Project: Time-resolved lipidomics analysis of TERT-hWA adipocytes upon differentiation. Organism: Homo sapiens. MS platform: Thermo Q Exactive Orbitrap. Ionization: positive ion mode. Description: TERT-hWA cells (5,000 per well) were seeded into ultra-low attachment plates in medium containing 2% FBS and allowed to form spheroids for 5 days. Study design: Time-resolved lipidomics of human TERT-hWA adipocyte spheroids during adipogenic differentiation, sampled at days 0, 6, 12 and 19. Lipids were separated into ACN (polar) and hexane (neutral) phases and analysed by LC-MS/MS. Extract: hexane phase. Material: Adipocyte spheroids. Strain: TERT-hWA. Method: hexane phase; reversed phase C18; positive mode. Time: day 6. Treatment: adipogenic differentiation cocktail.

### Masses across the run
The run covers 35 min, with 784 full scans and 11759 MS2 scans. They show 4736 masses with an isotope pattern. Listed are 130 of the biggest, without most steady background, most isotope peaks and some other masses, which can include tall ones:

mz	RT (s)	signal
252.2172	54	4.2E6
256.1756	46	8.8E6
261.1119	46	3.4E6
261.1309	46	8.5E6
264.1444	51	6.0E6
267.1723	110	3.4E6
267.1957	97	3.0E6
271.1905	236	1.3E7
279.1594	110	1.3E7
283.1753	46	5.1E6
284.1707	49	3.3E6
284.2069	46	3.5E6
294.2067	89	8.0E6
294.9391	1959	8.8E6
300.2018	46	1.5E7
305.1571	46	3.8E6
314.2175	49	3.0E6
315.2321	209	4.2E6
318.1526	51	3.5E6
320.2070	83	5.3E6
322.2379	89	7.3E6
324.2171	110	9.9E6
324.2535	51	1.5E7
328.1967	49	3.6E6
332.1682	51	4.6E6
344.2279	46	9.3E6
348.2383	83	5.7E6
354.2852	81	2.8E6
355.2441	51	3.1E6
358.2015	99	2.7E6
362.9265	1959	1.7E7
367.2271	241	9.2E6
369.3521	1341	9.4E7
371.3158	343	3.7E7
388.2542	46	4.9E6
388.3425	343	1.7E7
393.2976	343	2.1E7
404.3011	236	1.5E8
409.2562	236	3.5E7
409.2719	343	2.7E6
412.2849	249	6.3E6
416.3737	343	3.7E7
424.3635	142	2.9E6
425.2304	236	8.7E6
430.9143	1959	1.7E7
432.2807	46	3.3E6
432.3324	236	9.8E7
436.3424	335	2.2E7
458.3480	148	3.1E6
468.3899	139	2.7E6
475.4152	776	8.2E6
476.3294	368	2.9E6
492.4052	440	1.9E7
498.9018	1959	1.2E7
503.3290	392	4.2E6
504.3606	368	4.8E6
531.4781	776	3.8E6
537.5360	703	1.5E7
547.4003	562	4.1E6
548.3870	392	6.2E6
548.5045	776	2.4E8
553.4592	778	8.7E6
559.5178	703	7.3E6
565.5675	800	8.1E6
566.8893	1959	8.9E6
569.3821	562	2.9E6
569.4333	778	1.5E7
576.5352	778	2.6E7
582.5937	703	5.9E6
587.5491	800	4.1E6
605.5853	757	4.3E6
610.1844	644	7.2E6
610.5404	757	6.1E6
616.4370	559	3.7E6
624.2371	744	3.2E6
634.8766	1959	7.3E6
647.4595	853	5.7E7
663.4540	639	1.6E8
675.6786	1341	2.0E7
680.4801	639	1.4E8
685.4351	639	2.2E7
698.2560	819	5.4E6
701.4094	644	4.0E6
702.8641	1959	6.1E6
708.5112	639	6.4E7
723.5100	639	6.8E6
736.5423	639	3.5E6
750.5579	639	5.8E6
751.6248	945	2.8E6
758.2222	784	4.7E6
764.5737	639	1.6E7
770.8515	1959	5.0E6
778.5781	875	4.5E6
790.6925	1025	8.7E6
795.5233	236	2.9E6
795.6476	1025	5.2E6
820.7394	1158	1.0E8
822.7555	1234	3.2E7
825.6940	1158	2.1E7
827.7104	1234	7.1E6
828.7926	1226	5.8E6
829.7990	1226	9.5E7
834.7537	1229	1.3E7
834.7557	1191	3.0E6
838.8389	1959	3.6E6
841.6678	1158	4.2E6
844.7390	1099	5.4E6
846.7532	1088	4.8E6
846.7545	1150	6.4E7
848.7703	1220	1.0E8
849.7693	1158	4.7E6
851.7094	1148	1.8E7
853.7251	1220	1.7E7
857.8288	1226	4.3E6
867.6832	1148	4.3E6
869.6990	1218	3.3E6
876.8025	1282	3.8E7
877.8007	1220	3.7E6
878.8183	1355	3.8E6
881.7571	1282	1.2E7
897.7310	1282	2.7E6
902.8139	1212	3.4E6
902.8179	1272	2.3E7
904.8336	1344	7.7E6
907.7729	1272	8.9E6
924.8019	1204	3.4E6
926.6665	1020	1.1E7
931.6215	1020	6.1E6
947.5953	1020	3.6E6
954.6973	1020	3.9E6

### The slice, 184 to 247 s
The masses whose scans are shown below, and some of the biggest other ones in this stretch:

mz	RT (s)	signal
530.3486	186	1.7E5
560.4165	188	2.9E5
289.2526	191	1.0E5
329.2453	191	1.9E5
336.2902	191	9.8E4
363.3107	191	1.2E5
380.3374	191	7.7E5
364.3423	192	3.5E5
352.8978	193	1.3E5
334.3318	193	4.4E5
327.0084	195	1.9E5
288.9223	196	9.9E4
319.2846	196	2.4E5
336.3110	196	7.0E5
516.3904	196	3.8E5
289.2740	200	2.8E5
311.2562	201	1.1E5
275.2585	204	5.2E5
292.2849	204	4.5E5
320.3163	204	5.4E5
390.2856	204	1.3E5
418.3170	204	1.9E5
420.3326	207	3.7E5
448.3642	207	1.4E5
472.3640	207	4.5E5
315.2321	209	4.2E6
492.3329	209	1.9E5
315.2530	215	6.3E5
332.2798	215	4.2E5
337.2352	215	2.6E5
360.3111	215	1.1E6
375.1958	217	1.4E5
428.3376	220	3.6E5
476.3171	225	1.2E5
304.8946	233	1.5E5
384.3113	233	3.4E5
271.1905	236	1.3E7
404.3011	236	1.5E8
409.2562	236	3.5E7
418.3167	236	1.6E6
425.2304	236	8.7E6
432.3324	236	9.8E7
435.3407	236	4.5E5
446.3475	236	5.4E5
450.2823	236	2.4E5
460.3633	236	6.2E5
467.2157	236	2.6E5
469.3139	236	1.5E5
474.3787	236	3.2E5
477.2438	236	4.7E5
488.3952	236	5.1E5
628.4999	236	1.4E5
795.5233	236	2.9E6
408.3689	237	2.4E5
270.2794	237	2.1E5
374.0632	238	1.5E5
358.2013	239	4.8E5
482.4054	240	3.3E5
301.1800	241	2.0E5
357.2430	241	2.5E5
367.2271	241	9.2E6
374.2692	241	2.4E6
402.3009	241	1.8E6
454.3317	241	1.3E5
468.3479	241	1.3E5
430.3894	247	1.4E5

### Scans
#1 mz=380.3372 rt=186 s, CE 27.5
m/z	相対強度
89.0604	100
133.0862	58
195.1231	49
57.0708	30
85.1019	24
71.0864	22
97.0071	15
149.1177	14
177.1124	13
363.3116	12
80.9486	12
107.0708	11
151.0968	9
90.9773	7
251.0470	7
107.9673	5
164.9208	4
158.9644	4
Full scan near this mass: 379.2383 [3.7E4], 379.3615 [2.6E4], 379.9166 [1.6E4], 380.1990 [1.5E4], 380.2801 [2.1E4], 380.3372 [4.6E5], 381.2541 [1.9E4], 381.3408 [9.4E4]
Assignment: Neutral losses: NH3 to 363.3116. Peaks explained: 195.1231 C8H19O5+, 85.1019 C6H13+, 71.0864 C5H11+, 57.0708 C4H9+. Tentatively 3,6,9,12-Tetraoxatetracosan-1-ol, CCCCCCCCCCCCOCCOCCOCCOCCO or a related isomer (C20H42O5, [M+NH4]+).

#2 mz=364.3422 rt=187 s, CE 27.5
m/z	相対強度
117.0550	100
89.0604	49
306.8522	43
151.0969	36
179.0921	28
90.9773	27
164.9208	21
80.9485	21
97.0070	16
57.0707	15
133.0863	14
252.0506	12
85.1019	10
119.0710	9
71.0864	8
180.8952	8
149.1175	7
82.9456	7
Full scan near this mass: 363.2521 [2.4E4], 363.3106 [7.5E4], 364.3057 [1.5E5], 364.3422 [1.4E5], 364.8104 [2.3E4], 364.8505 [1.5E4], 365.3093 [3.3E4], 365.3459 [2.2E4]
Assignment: Tentative composition C20H46NO4+. This scan alone may not settle the call. The spectrum may be mixed.
Chance of each structure for C20H42O4 [M+NH4]+:
- 2-[2-(2-tetradecoxyethoxy)ethoxy]ethanol, CCCCCCCCCCCCCCOCCOCCOCCO (28%)
- not listed (72%)

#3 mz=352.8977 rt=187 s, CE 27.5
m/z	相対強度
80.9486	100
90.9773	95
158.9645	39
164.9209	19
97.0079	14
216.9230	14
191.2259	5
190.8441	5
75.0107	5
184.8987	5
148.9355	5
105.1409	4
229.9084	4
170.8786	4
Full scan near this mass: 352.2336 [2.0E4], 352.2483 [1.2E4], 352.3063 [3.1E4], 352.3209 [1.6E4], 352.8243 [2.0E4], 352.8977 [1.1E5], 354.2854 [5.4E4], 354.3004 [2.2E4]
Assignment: Likely inorganic or metal-containing ion.

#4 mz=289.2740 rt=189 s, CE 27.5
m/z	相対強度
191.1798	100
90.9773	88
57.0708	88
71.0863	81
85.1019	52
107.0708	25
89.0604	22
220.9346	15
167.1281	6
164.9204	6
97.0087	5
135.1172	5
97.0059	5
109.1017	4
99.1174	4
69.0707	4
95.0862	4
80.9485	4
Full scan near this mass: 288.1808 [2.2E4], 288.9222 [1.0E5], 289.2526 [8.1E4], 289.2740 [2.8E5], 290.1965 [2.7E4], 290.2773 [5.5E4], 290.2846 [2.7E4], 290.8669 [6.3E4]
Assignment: Likely formula C17H36O3 ([M+H]+, ion C17H37O3+).

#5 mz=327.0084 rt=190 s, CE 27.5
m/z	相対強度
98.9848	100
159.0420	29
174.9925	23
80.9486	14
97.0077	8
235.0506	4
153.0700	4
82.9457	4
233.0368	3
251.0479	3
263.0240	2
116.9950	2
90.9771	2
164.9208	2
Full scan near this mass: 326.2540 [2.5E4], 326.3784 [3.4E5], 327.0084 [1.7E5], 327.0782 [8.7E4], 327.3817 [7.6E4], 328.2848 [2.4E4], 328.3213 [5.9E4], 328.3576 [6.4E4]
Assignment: Tentative composition C9H19Cl3O4P+. The spectrum may be mixed.

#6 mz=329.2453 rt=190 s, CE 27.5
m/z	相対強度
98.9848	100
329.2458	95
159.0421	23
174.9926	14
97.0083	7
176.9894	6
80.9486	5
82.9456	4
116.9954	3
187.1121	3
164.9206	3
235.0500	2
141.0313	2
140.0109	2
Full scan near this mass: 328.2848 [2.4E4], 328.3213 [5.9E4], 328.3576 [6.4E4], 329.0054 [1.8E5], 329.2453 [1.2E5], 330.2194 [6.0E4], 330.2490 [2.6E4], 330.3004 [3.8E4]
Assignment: Candidate ion formulas, none certain: C20H34NaO2+, score 0.09. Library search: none. The spectrum may be mixed.

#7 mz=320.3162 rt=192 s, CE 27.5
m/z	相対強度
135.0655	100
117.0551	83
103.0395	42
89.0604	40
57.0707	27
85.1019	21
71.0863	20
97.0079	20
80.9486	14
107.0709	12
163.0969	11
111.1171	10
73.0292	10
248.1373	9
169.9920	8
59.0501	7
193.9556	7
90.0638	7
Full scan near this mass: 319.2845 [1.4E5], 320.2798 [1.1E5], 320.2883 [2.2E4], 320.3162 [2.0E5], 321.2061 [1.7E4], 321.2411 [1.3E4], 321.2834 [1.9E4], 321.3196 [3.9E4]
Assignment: Tentative composition C18H42NO3+. This scan alone may not settle the call.

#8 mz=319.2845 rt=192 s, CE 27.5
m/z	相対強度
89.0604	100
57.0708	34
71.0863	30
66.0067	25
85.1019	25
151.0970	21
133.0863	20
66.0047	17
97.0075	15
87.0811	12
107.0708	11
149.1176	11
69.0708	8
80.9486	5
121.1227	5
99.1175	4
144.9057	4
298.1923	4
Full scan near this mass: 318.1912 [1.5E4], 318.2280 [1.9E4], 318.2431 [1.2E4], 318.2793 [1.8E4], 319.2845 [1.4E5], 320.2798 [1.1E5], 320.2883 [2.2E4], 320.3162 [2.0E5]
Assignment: Likely formula C18H38O4 ([M+H]+, ion C18H39O4+). Class: Organooxygen compounds.

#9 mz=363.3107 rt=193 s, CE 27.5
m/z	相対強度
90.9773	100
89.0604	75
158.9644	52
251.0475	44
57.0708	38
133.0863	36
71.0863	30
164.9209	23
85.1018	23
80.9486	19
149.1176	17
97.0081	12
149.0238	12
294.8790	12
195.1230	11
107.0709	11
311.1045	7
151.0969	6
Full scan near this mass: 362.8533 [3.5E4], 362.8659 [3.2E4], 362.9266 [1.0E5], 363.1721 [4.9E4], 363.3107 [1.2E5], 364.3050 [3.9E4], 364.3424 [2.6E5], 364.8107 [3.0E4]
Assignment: Comes out with scan 1, and the two masses fit one molecule, C20H42O5, as [M+NH4]+ there and [M+H]+ here. So this ion is probably C20H43O5+.

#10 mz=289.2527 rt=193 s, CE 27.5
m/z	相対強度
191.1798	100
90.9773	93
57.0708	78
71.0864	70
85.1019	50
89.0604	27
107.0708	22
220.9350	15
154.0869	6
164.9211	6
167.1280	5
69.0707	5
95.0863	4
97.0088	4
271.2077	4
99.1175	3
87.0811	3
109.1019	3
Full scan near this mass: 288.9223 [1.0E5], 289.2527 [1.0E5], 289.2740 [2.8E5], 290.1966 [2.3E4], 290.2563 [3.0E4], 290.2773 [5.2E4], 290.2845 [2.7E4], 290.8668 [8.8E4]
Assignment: Assigned product ions: 191.1798 C14H23+, 57.0708 C4H9+. Tentative composition C20H33O+. The spectrum may be mixed.

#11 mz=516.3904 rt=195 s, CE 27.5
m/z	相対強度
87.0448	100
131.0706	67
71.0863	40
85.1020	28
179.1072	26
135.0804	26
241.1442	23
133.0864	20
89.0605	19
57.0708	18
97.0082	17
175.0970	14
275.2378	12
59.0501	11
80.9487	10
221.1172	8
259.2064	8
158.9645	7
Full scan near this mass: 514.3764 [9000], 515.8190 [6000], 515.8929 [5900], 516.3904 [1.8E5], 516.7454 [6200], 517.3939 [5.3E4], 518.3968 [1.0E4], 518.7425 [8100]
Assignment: Peaks explained: 131.0706 C6H11O3+, 87.0448 C4H7O2+, 85.1020 C6H13+, 71.0863 C5H11+. Tentative composition C28H54NO7+.

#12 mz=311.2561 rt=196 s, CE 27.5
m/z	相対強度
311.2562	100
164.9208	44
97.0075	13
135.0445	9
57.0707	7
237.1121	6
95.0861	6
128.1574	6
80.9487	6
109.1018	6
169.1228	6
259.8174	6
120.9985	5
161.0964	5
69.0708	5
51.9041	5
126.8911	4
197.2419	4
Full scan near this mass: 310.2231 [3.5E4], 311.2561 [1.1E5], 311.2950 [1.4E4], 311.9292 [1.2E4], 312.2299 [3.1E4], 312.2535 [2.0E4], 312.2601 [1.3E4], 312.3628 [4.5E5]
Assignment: The ion is C17H36NaO3+. This ion alone may not settle the call.

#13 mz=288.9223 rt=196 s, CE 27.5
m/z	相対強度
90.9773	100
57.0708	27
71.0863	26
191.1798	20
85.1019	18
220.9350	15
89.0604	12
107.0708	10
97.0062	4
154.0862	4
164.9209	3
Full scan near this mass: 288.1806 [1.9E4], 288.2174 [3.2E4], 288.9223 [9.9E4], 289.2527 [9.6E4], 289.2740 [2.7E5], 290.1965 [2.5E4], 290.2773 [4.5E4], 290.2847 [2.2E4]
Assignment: Likely inorganic or metal-containing ion. This scan alone may not settle the call. The spectrum may be mixed.

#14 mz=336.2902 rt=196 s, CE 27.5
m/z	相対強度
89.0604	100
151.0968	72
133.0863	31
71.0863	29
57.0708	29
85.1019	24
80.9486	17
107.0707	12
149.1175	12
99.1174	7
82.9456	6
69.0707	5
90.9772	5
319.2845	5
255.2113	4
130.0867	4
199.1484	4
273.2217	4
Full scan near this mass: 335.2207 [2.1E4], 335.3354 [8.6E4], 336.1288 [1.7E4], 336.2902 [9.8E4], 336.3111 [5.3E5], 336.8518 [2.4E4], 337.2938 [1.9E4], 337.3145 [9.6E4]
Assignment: Peaks explained: 71.0863 C5H11+, 57.0708 C4H9+. Likely formula C21H34O2 ([M+NH4]+, ion C21H38NO2+). The spectrum may be mixed.

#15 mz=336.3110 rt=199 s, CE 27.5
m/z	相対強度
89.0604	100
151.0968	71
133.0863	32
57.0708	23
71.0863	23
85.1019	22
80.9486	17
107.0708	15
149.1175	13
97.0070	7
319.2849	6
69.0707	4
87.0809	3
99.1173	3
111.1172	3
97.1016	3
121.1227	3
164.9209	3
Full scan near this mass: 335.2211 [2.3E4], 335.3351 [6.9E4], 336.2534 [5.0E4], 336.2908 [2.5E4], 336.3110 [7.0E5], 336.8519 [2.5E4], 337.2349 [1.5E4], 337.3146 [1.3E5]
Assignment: Appears at about the same time as scan 8, and the two masses fit one molecule, C18H38O4, as [M+H]+ there and [M+NH4]+ here. Fragment formulas: 151.0968 C6H15O4+, 85.1019 C6H13+, 71.0863 C5H11+, 57.0708 C4H9+. [M+NH4]+ of C18H38O4; probably Triethylene Glycol Monododecyl Ether, CCCCCCCCCCCCOCCOCCOCCO or a near isomer.

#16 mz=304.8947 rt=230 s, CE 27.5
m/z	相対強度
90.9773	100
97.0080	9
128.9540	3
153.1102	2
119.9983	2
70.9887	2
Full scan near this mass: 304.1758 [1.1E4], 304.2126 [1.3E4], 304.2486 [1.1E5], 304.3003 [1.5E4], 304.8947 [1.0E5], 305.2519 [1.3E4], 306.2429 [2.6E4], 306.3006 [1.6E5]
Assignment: Likely inorganic or metal-containing ion.

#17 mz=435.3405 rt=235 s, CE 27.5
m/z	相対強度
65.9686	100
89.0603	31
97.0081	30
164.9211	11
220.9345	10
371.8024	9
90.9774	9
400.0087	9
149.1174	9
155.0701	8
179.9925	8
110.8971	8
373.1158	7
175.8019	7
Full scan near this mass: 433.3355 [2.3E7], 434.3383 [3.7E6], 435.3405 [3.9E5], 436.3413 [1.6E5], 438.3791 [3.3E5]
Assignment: Fragments with one fitting formula: 149.1174 C7H17O3+, 89.0603 C4H9O2+. No formula scored well. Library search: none.

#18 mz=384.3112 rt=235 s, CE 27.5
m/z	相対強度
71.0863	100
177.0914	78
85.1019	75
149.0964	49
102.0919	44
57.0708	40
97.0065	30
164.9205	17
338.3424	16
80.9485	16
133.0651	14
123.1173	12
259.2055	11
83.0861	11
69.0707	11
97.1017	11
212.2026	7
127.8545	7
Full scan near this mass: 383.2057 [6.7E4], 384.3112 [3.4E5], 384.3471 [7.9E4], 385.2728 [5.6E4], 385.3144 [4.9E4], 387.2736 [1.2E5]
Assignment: Tentative composition C22H42NO4+.

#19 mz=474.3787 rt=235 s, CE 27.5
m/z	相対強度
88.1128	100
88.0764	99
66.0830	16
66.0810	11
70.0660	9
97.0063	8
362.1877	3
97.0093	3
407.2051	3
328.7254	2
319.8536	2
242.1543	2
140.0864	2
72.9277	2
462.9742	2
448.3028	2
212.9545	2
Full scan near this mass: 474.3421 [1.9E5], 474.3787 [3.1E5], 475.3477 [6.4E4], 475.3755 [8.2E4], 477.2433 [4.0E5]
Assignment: Tentative composition C24H53NNaO6+. This ion alone may not settle the call.

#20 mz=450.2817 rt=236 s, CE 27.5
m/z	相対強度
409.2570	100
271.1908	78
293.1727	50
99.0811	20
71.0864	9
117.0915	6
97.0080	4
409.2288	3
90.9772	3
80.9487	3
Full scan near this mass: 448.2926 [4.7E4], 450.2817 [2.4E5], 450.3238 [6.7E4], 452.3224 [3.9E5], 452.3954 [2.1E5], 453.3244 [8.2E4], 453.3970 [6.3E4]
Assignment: Fragments with one fitting formula: 117.0915 C6H13O2+, 99.0811 C6H11O+, 71.0864 C5H11+. Candidate ion formulas, none certain: C20H40N3O8+, score 0.28. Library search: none.

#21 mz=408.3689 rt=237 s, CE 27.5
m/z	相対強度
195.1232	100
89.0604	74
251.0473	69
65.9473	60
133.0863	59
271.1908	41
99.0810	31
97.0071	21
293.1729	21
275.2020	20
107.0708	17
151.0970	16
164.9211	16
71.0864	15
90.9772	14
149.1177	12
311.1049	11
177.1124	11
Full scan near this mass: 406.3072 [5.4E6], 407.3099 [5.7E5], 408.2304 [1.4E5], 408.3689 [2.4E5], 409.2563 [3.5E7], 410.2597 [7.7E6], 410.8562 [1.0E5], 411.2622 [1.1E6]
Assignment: Tentative composition C22H50NO5+.
Chance of each structure for C22H46O5 [M+NH4]+:
- 2-[2-[2-(2-tetradecoxyethoxy)ethoxy]ethoxy]ethanol, CCCCCCCCCCCCCCOCCOCCOCCOCCO (39%)
- CCCCCCCCCCCCC(C)OCCOCCOCCOCCO (in silico) (3%)
- not listed (58%)

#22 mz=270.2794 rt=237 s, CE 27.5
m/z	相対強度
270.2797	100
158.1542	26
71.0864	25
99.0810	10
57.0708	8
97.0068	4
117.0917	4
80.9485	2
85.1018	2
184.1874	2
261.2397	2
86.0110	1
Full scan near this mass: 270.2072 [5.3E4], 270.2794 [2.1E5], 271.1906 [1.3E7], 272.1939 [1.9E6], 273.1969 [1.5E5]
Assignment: Peaks explained: 158.1542 C9H20NO+, 99.0810 C6H11O+, 71.0864 C5H11+, 57.0708 C4H9+. The ion is C17H36NO+.
Chance of each structure for C17H35NO [M+H]+:
- N-octylnonanamide, CCCCCCCCNC(=O)CCCCCCCC (19%)
- 7-methyl-N-octyloctanamide, CCCCCCCCNC(=O)CCCCCC(C)C (4%)
- not listed (77%)

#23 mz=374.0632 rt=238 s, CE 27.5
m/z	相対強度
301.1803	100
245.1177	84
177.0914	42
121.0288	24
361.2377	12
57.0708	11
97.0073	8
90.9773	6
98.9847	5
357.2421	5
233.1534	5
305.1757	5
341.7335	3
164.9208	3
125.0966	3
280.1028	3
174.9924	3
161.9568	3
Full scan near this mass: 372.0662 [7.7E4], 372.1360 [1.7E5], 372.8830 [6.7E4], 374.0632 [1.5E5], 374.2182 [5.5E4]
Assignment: Likely inorganic or metal-containing ion. This scan alone may not settle the call.

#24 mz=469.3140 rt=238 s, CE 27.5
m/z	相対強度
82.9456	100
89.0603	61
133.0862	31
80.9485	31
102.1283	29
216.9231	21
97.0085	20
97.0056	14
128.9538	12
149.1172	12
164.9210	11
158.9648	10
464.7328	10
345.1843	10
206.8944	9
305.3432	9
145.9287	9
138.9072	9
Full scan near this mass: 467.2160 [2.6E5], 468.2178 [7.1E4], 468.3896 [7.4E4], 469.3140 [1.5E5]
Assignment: Fragments with one fitting formula: 133.0862 C6H13O3+, 102.1283 C6H16N+, 89.0603 C4H9O2+. No formula scored well. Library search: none.

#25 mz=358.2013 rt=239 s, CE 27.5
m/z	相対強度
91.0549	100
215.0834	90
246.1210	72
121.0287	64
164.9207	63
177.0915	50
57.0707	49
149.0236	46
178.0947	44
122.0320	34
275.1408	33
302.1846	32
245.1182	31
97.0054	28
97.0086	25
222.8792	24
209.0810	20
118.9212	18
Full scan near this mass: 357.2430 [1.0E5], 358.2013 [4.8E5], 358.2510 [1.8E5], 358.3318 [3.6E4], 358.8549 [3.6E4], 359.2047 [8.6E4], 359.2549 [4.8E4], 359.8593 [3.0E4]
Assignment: Tentative composition C21H28NO4+. Some main peaks are unassigned, so the spectrum may be mixed.

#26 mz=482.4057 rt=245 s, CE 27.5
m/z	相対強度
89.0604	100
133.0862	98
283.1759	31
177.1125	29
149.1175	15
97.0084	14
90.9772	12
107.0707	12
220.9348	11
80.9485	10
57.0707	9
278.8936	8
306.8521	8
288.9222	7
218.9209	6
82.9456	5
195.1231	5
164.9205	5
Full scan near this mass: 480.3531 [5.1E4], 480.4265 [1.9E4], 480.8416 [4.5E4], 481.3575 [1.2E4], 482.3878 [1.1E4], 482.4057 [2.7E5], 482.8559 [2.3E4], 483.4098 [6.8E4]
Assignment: Likely formula C25H52O7 ([M+NH4]+, ion C25H56NO7+).
Chance of each structure for C25H52O7 [M+NH4]+:
- CCCCCCCCCCCCCOCCOCCOCCOCCOCCOCCO (27%)
- CCCCCCCCCCCC(C)OCCOCCOCCOCCOCCOCCO (in silico) (8%)
- not listed (65%)

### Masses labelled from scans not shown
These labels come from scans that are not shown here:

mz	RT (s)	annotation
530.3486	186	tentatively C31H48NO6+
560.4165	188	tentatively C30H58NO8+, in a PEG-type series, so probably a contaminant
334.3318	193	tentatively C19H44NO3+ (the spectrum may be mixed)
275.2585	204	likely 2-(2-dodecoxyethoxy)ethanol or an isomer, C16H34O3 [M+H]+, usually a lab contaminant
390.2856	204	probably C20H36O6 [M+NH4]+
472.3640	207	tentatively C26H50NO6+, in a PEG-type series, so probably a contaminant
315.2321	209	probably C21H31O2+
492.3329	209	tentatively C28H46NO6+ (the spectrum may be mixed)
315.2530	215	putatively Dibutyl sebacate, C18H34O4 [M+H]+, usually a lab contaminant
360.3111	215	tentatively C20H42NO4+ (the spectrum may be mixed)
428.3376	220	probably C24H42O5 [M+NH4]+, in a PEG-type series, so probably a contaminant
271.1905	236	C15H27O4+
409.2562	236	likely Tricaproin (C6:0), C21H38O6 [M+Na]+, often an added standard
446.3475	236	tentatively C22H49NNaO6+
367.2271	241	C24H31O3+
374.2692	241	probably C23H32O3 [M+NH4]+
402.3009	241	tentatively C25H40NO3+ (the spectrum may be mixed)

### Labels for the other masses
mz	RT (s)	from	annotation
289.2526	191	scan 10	tentatively C20H33O+ (the spectrum may be mixed)
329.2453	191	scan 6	not assigned
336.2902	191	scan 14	probably C21H34O2 [M+NH4]+ (the spectrum may be mixed)
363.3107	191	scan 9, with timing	probably [M+H]+ of the molecule that gives 380.3374 (tentatively 3,6,9,12-Tetraoxatetracosan-1-ol or an isomer), usually a lab contaminant
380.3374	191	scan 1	tentatively 3,6,9,12-Tetraoxatetracosan-1-ol or an isomer, C20H42O5 [M+NH4]+, usually a lab contaminant
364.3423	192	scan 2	tentatively C20H46NO4+ (the spectrum may be mixed)
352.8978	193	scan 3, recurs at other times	probably an inorganic or metal-containing ion (perhaps background, or a peak's tail)
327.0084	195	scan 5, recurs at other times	tentatively C9H19Cl3O4P+ (the spectrum may be mixed) (perhaps background, or a peak's tail)
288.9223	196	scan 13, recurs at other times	probably an inorganic or metal-containing ion (perhaps background, or a peak's tail)
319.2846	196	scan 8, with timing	probably [M+H]+ of the molecule that gives 336.3110 (likely Triethylene Glycol Monododecyl Ether or an isomer), usually a lab contaminant
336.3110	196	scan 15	likely Triethylene Glycol Monododecyl Ether or an isomer, C18H38O4 [M+NH4]+, usually a lab contaminant
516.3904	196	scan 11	tentatively C28H54NO7+, in a PEG-type series, so probably a contaminant
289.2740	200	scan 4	probably C17H36O3 [M+H]+
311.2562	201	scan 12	probably C17H36NaO3+
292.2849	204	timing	probably [M+NH4]+ of the molecule that gives 275.2585 (likely 2-(2-dodecoxyethoxy)ethanol or an isomer), usually a lab contaminant
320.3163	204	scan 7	tentatively C18H42NO3+
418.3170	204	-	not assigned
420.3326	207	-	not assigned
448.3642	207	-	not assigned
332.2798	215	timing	probably [M+NH4]+ of the molecule that gives 315.2530 (putatively Dibutyl sebacate), usually a lab contaminant
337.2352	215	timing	probably [M+Na]+ of the molecule that gives 315.2530 (putatively Dibutyl sebacate), usually a lab contaminant
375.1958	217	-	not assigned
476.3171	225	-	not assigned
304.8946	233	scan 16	probably an inorganic or metal-containing ion
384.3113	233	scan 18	tentatively C22H42NO4+, in a PEG-type series, so probably a contaminant
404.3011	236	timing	probably [M+NH4]+ of the molecule that gives 409.2562 (likely Tricaproin (C6:0)), often an added standard
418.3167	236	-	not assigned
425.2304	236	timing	probably [M+K]+ of the molecule that gives 409.2562 (likely Tricaproin (C6:0)), often an added standard
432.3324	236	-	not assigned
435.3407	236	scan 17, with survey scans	probably an isotope peak of 432.3324
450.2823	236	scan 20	not assigned
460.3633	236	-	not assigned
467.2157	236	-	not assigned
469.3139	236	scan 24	not assigned
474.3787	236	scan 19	tentatively C24H53NNaO6+
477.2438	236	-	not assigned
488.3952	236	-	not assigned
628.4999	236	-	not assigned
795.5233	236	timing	probably [2M+Na]+ of the molecule that gives 409.2562 (likely Tricaproin (C6:0)), often an added standard
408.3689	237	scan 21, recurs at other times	tentatively C22H50NO5+ (perhaps background, or a peak's tail)
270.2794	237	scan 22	C17H36NO+
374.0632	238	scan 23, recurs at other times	probably an inorganic or metal-containing ion (perhaps background, or a peak's tail)
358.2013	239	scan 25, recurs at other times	tentatively C21H28NO4+ (the spectrum may be mixed) (perhaps background, or a peak's tail)
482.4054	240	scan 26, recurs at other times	probably C25H52O7 [M+NH4]+ (perhaps background, or a peak's tail)
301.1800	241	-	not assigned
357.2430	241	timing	probably [M+H]+ of the molecule that gives 374.2692 (C23H32O3)
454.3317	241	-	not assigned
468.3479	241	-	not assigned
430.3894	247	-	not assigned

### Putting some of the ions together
- At 191 s, 2 masses probably come from one molecule, tentatively 3,6,9,12-Tetraoxatetracosan-1-ol or an isomer (C20H42O5), usually a lab contaminant: 380.3374 [M+NH4]+ and 363.3107 [M+H]+.
- At 196 s, 2 masses probably come from one molecule, likely Triethylene Glycol Monododecyl Ether or an isomer (C18H38O4), usually a lab contaminant: 336.3110 [M+NH4]+ and 319.2846 [M+H]+.
- At 204 s, 2 masses probably come from one molecule, likely 2-(2-dodecoxyethoxy)ethanol or an isomer (C16H34O3), usually a lab contaminant: 275.2585 [M+H]+ and 292.2849 [M+NH4]+.
- At 215 s, 3 masses probably come from one molecule, putatively Dibutyl sebacate (C18H34O4), usually a lab contaminant: 315.2530 [M+H]+, 337.2352 [M+Na]+ and 332.2798 [M+NH4]+.
- At 236 s, 4 masses probably come from one molecule, likely Tricaproin (C6:0) (C21H38O6), often an added standard: 409.2562 [M+Na]+, 404.3011 [M+NH4]+, 425.2304 [M+K]+ and 795.5233 [2M+Na]+.
- At 241 s, 2 masses probably come from one molecule, C23H32O3: 374.2692 [M+NH4]+ and 357.2430 [M+H]+.